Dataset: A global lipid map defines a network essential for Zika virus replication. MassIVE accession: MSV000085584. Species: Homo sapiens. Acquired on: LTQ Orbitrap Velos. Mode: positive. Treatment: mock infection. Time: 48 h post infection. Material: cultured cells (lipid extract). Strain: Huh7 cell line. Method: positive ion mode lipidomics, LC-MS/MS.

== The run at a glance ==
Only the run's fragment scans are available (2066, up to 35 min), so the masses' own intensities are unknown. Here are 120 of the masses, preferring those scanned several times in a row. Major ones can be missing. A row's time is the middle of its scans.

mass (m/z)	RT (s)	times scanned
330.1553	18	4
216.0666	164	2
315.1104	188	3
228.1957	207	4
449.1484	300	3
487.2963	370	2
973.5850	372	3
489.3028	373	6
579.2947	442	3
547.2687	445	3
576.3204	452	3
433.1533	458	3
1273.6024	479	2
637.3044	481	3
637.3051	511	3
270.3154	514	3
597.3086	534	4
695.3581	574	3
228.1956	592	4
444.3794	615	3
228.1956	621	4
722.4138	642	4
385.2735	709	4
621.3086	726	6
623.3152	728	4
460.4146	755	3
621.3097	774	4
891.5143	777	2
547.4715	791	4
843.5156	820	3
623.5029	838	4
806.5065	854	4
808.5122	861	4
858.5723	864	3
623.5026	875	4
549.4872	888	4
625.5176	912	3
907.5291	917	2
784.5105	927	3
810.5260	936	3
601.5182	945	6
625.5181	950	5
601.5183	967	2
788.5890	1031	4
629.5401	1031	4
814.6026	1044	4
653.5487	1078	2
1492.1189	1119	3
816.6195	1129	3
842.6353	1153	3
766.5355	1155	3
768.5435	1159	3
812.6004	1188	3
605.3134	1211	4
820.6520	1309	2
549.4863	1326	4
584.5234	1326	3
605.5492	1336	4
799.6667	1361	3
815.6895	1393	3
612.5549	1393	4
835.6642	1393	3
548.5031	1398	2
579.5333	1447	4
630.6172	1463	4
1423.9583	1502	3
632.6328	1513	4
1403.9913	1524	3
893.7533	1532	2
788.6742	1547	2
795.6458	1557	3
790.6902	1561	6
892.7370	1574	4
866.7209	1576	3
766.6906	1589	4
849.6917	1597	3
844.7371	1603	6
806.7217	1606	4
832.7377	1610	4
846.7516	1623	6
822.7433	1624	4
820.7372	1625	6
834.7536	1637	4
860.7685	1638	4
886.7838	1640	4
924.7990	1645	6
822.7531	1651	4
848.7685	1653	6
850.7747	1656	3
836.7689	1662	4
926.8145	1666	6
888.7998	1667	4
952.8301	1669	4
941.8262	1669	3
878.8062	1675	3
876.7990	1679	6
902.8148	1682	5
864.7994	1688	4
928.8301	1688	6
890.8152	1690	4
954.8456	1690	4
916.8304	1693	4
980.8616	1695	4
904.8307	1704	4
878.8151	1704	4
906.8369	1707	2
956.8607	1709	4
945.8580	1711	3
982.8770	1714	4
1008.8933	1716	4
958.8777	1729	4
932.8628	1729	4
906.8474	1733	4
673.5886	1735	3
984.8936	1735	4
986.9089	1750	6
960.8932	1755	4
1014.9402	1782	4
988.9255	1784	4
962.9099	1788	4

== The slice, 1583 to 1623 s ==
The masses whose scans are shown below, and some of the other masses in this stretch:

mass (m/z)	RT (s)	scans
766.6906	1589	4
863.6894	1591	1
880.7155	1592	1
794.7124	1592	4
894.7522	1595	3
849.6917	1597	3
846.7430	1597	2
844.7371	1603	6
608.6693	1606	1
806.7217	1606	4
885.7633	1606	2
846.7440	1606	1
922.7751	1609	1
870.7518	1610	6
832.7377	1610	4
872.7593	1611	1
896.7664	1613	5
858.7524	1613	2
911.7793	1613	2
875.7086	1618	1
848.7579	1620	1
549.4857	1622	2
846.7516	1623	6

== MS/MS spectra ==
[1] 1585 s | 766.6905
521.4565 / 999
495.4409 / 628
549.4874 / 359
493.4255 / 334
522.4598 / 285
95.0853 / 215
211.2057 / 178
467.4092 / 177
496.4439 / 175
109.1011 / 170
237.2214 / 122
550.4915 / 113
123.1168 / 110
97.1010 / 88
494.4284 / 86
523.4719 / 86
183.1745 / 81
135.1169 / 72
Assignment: triacylglycerol; TG 44:1; C47H88O6; [M+NH4]+.
Assigned peaks:
95.0853 = C7H11+
97.1010 = C7H13+
109.1011 = C8H13+
123.1168 = C9H15+
135.1169 = C10H15+
183.1745 = C12H23O+
211.2057 = C14H27O+
237.2214 = C16H29O+
467.4092 = C29H55O4+
493.4255 = C31H57O4+
495.4409 = C31H59O4+
521.4565 = C33H61O4+
523.4719 = C33H63O4+
549.4874 = C35H65O4+

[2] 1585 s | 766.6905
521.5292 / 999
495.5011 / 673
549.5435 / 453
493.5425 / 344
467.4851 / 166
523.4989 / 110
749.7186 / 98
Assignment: The ion is C47H92NO6+. Class: Glycerolipids. This scan alone may not settle the call.
Assigned peaks:
521.5292 = C35H69O2+

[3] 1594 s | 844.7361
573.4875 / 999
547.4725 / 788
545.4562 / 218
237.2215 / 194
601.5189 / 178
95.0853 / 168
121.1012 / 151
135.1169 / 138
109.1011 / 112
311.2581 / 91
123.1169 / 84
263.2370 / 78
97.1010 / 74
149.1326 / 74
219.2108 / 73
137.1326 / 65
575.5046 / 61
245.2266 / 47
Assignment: triacylglycerol; TG 50:4; C53H94O6; [M+NH4]+.
Assigned peaks:
95.0853 = C7H11+
97.1010 = C7H13+
109.1011 = C8H13+
121.1012 = C9H13+
123.1169 = C9H15+
135.1169 = C10H15+
137.1326 = C10H17+
149.1326 = C11H17+
219.2108 = C16H27+
237.2215 = C16H29O+
245.2266 = C18H29+
263.2370 = C18H31O+
311.2581 = C19H35O3+
545.4562 = C35H61O4+
547.4725 = C35H63O4+
573.4875 = C37H65O4+
575.5046 = C37H67O4+
601.5189 = C39H69O4+

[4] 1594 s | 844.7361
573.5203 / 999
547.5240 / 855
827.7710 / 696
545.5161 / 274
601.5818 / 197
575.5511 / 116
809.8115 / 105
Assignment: Best ion formula, uncertain: C53H98NO6+. This scan alone may not settle the call. Some main peaks are unassigned, so the spectrum may be mixed.

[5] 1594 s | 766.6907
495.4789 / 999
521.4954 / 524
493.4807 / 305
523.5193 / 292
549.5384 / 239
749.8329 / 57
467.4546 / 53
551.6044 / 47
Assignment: Best ion formula, uncertain: C47H92NO6+. This scan alone may not settle the call.

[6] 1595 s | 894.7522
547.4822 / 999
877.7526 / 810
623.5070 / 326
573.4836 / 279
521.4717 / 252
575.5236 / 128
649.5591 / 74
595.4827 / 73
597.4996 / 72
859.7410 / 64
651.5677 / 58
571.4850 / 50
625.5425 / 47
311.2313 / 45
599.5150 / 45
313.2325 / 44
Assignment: The ion is C57H100NO6+. Class: Glycerolipids.
Assigned peaks:
521.4717 = C37H61O+
575.5236 = C34H71O6+
651.5677 = C44H75O3+
877.7526 = C57H99NO5+•

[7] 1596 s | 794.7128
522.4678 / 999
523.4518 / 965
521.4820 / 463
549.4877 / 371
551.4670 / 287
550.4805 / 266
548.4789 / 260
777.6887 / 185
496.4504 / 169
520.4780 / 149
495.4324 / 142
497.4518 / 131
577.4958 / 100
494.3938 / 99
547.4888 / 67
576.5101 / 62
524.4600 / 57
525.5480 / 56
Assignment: Best ion formula, uncertain: C49H94NO6+. The selected precursor is its M+2 isotope peak.

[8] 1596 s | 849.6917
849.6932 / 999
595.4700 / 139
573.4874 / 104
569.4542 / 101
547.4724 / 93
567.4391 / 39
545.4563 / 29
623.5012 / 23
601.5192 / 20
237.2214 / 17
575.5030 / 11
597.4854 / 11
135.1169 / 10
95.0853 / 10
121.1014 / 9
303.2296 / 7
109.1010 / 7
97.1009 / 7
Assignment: Best ion formula, uncertain: C53H94NaO6+.
Assigned peaks:
95.0853 = C7H11+
97.1009 = C7H13+
109.1010 = C8H13+
121.1014 = C9H13+
135.1169 = C10H15+
237.2214 = C16H29O+
303.2296 = C18H32NaO2+
545.4563 = C35H61O4+
547.4724 = C35H63O4+
573.4874 = C37H65O4+
601.5192 = C39H69O4+
849.6932 = C53H94NaO6+ (precursor)

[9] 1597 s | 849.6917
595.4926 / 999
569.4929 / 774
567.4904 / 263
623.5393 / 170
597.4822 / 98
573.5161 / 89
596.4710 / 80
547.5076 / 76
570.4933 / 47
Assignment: Best ion formula, uncertain: C53H94NaO6+.
Assigned peaks:
569.4929 = C38H65O3+

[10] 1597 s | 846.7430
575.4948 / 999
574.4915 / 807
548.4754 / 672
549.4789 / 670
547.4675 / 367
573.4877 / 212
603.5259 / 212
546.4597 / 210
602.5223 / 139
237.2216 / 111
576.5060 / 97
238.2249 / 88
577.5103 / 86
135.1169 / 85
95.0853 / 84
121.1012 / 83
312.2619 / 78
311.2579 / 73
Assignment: Best ion formula, uncertain: C53H98NO6+. The selected precursor is its M+2 isotope peak.

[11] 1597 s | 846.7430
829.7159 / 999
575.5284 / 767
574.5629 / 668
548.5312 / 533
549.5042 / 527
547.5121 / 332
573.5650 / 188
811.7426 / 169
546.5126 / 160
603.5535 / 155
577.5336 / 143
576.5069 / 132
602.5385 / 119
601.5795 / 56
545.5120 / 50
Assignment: The ion is C53H98NO6+. Class: Glycerolipids. The selected precursor is its M+2 isotope peak.

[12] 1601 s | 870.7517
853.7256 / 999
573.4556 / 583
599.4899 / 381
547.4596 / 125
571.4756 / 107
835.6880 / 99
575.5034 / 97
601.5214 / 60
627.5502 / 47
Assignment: The ion is C55H100NO6+.
Assigned peaks:
547.4596 = C34H61NO4+•
575.5034 = C37H67O4+
599.4899 = C38H65NO4+•
853.7256 = C55H97O6+ (loss of NH3)

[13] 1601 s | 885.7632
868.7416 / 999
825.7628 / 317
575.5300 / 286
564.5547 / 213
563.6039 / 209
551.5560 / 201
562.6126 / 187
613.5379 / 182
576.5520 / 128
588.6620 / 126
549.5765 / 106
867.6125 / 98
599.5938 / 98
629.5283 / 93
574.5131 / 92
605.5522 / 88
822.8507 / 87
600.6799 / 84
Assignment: Best ion formula, uncertain: C55H101N2O6+. This ion alone may not settle the call.
Assigned peaks:
551.5560 = C40H71+
576.5520 = C41H70N+
613.5379 = C37H73O6+
868.7416 = C55H98NO6+ (loss of NH3)

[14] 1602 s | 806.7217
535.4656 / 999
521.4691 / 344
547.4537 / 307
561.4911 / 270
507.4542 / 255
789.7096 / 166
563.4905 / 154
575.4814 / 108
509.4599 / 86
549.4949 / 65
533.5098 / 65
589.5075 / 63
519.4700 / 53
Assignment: The ion is C50H96NO6+. Some main peaks are unassigned, so the spectrum may be mixed.

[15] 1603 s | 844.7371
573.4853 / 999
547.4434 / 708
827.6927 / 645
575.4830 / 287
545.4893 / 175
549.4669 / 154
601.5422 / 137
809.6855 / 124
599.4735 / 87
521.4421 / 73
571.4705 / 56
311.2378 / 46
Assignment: Ion C53H98NO6+, likely [M+NH4]+ of C53H94O6; structure open.

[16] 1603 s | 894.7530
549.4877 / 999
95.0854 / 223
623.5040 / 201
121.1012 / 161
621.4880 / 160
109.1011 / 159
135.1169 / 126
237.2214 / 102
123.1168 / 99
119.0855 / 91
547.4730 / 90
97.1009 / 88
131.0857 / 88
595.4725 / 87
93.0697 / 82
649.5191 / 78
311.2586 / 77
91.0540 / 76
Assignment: triacylglycerol; TG 54:7; C57H96O6; [M+NH4]+.
Assigned peaks:
91.0540 = C7H7+
93.0697 = C7H9+
95.0854 = C7H11+
97.1009 = C7H13+
109.1011 = C8H13+
119.0855 = C9H11+
121.1012 = C9H13+
123.1168 = C9H15+
131.0857 = C10H11+
135.1169 = C10H15+
237.2214 = C16H29O+
311.2586 = C19H35O3+
547.4730 = C35H63O4+
549.4877 = C35H65O4+
595.4725 = C39H63O4+
621.4880 = C41H65O4+
623.5040 = C41H67O4+
649.5191 = C43H69O4+

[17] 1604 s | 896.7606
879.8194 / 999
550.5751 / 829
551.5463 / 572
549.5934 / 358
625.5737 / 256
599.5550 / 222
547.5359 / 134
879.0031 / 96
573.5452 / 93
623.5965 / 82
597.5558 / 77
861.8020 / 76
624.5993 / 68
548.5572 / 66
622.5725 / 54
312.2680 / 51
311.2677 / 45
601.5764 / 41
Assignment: Best ion formula, uncertain: C57H100NO6+. The selected precursor is its M+2 isotope peak.

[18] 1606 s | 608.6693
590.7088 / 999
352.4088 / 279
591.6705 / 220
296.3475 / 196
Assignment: Best ion formula, uncertain: C41H86NO+.

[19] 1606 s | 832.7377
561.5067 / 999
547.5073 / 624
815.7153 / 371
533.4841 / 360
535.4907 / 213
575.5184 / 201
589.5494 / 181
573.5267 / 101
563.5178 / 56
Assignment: Best ion formula, uncertain: C52H98NO6+.
Assigned peaks:
547.5073 = C36H67O3+
561.5067 = C33H69O6+
815.7153 = C52H95O6+ (loss of NH3)

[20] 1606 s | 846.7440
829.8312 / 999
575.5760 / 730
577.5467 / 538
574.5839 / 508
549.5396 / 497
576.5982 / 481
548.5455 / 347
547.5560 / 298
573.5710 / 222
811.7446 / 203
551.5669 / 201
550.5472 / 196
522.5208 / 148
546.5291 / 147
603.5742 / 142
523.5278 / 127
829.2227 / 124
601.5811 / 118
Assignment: Best ion formula, uncertain: C53H98NO6+. The selected precursor is its M+2 isotope peak.

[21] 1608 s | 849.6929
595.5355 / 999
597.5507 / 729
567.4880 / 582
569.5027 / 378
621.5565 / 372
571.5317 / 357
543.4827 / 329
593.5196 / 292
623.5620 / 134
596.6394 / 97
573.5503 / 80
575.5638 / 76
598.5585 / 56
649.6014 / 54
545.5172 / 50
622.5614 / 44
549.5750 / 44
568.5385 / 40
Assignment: The ion is C53H94NaO6+. This scan alone may not settle the call.

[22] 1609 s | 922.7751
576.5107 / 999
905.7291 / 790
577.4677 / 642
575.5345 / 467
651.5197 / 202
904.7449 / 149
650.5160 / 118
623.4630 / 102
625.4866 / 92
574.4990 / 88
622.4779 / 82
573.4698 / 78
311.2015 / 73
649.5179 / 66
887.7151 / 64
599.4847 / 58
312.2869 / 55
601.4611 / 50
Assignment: Best ion formula, uncertain: C59H102NO6+. The selected precursor is its M+2 isotope peak.

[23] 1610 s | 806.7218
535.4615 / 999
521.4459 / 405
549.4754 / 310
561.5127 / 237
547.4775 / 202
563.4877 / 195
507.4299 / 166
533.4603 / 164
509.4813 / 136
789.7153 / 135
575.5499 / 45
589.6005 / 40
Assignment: The ion is C50H96NO6+.

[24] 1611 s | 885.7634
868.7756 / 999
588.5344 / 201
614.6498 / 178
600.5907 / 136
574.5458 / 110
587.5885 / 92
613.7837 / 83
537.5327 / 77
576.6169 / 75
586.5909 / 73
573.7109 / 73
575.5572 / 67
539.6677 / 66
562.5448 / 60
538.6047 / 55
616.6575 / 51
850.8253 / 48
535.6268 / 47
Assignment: Best ion formula, uncertain: C55H101N2O6+. This ion alone may not settle the call. Some main peaks are unassigned, so the spectrum may be mixed.

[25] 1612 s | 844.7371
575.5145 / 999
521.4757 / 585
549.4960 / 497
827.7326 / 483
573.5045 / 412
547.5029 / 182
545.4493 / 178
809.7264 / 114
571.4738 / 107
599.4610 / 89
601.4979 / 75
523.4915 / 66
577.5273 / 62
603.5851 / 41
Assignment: The ion is C53H98NO6+.

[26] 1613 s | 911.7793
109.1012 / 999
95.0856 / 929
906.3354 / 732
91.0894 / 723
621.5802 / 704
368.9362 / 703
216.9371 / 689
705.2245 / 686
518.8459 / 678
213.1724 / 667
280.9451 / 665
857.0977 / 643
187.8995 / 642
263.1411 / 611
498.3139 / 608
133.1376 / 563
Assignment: Best ion formula, uncertain: C57H103N2O6+. This ion alone may not settle the call.

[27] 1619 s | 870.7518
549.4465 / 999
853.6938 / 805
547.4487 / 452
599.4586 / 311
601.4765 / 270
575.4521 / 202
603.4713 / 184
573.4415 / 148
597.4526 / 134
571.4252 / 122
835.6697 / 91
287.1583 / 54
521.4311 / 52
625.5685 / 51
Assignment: Best ion formula, uncertain: C55H100NO6+. Some main peaks are unassigned, so the spectrum may be mixed.

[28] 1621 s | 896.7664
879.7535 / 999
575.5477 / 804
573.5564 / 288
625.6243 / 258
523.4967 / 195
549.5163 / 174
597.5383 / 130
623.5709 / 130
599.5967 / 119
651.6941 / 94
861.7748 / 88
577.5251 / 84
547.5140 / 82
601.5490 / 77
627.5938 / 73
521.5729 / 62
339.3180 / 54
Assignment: Best ion formula, uncertain: C57H102NO6+.

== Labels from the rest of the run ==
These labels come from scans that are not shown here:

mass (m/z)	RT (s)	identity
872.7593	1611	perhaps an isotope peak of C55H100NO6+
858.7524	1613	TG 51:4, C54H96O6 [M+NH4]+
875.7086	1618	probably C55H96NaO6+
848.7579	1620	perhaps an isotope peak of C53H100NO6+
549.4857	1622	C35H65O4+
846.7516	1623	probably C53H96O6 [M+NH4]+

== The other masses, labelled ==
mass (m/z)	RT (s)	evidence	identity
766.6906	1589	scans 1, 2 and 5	TG 44:1, C47H88O6 [M+NH4]+
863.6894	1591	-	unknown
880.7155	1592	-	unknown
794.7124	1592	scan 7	perhaps an isotope peak of C49H94NO6+
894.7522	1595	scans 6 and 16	TG 54:7, C57H96O6 [M+NH4]+
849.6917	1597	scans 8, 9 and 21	tentatively C53H94NaO6+
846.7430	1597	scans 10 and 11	perhaps an isotope peak of C53H98NO6+
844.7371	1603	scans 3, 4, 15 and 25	TG 50:4, C53H94O6 [M+NH4]+
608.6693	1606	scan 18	tentatively C41H86NO+
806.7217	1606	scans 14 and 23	probably C50H96NO6+ (the spectrum may be mixed)
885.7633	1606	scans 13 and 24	tentatively C55H101N2O6+
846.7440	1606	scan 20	perhaps an isotope peak of C53H98NO6+
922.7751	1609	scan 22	perhaps an isotope peak of C59H102NO6+
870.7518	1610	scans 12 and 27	C55H100NO6+
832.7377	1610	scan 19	tentatively C52H98NO6+
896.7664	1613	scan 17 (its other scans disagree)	perhaps an isotope peak of C57H100NO6+
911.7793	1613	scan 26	tentatively C57H103N2O6+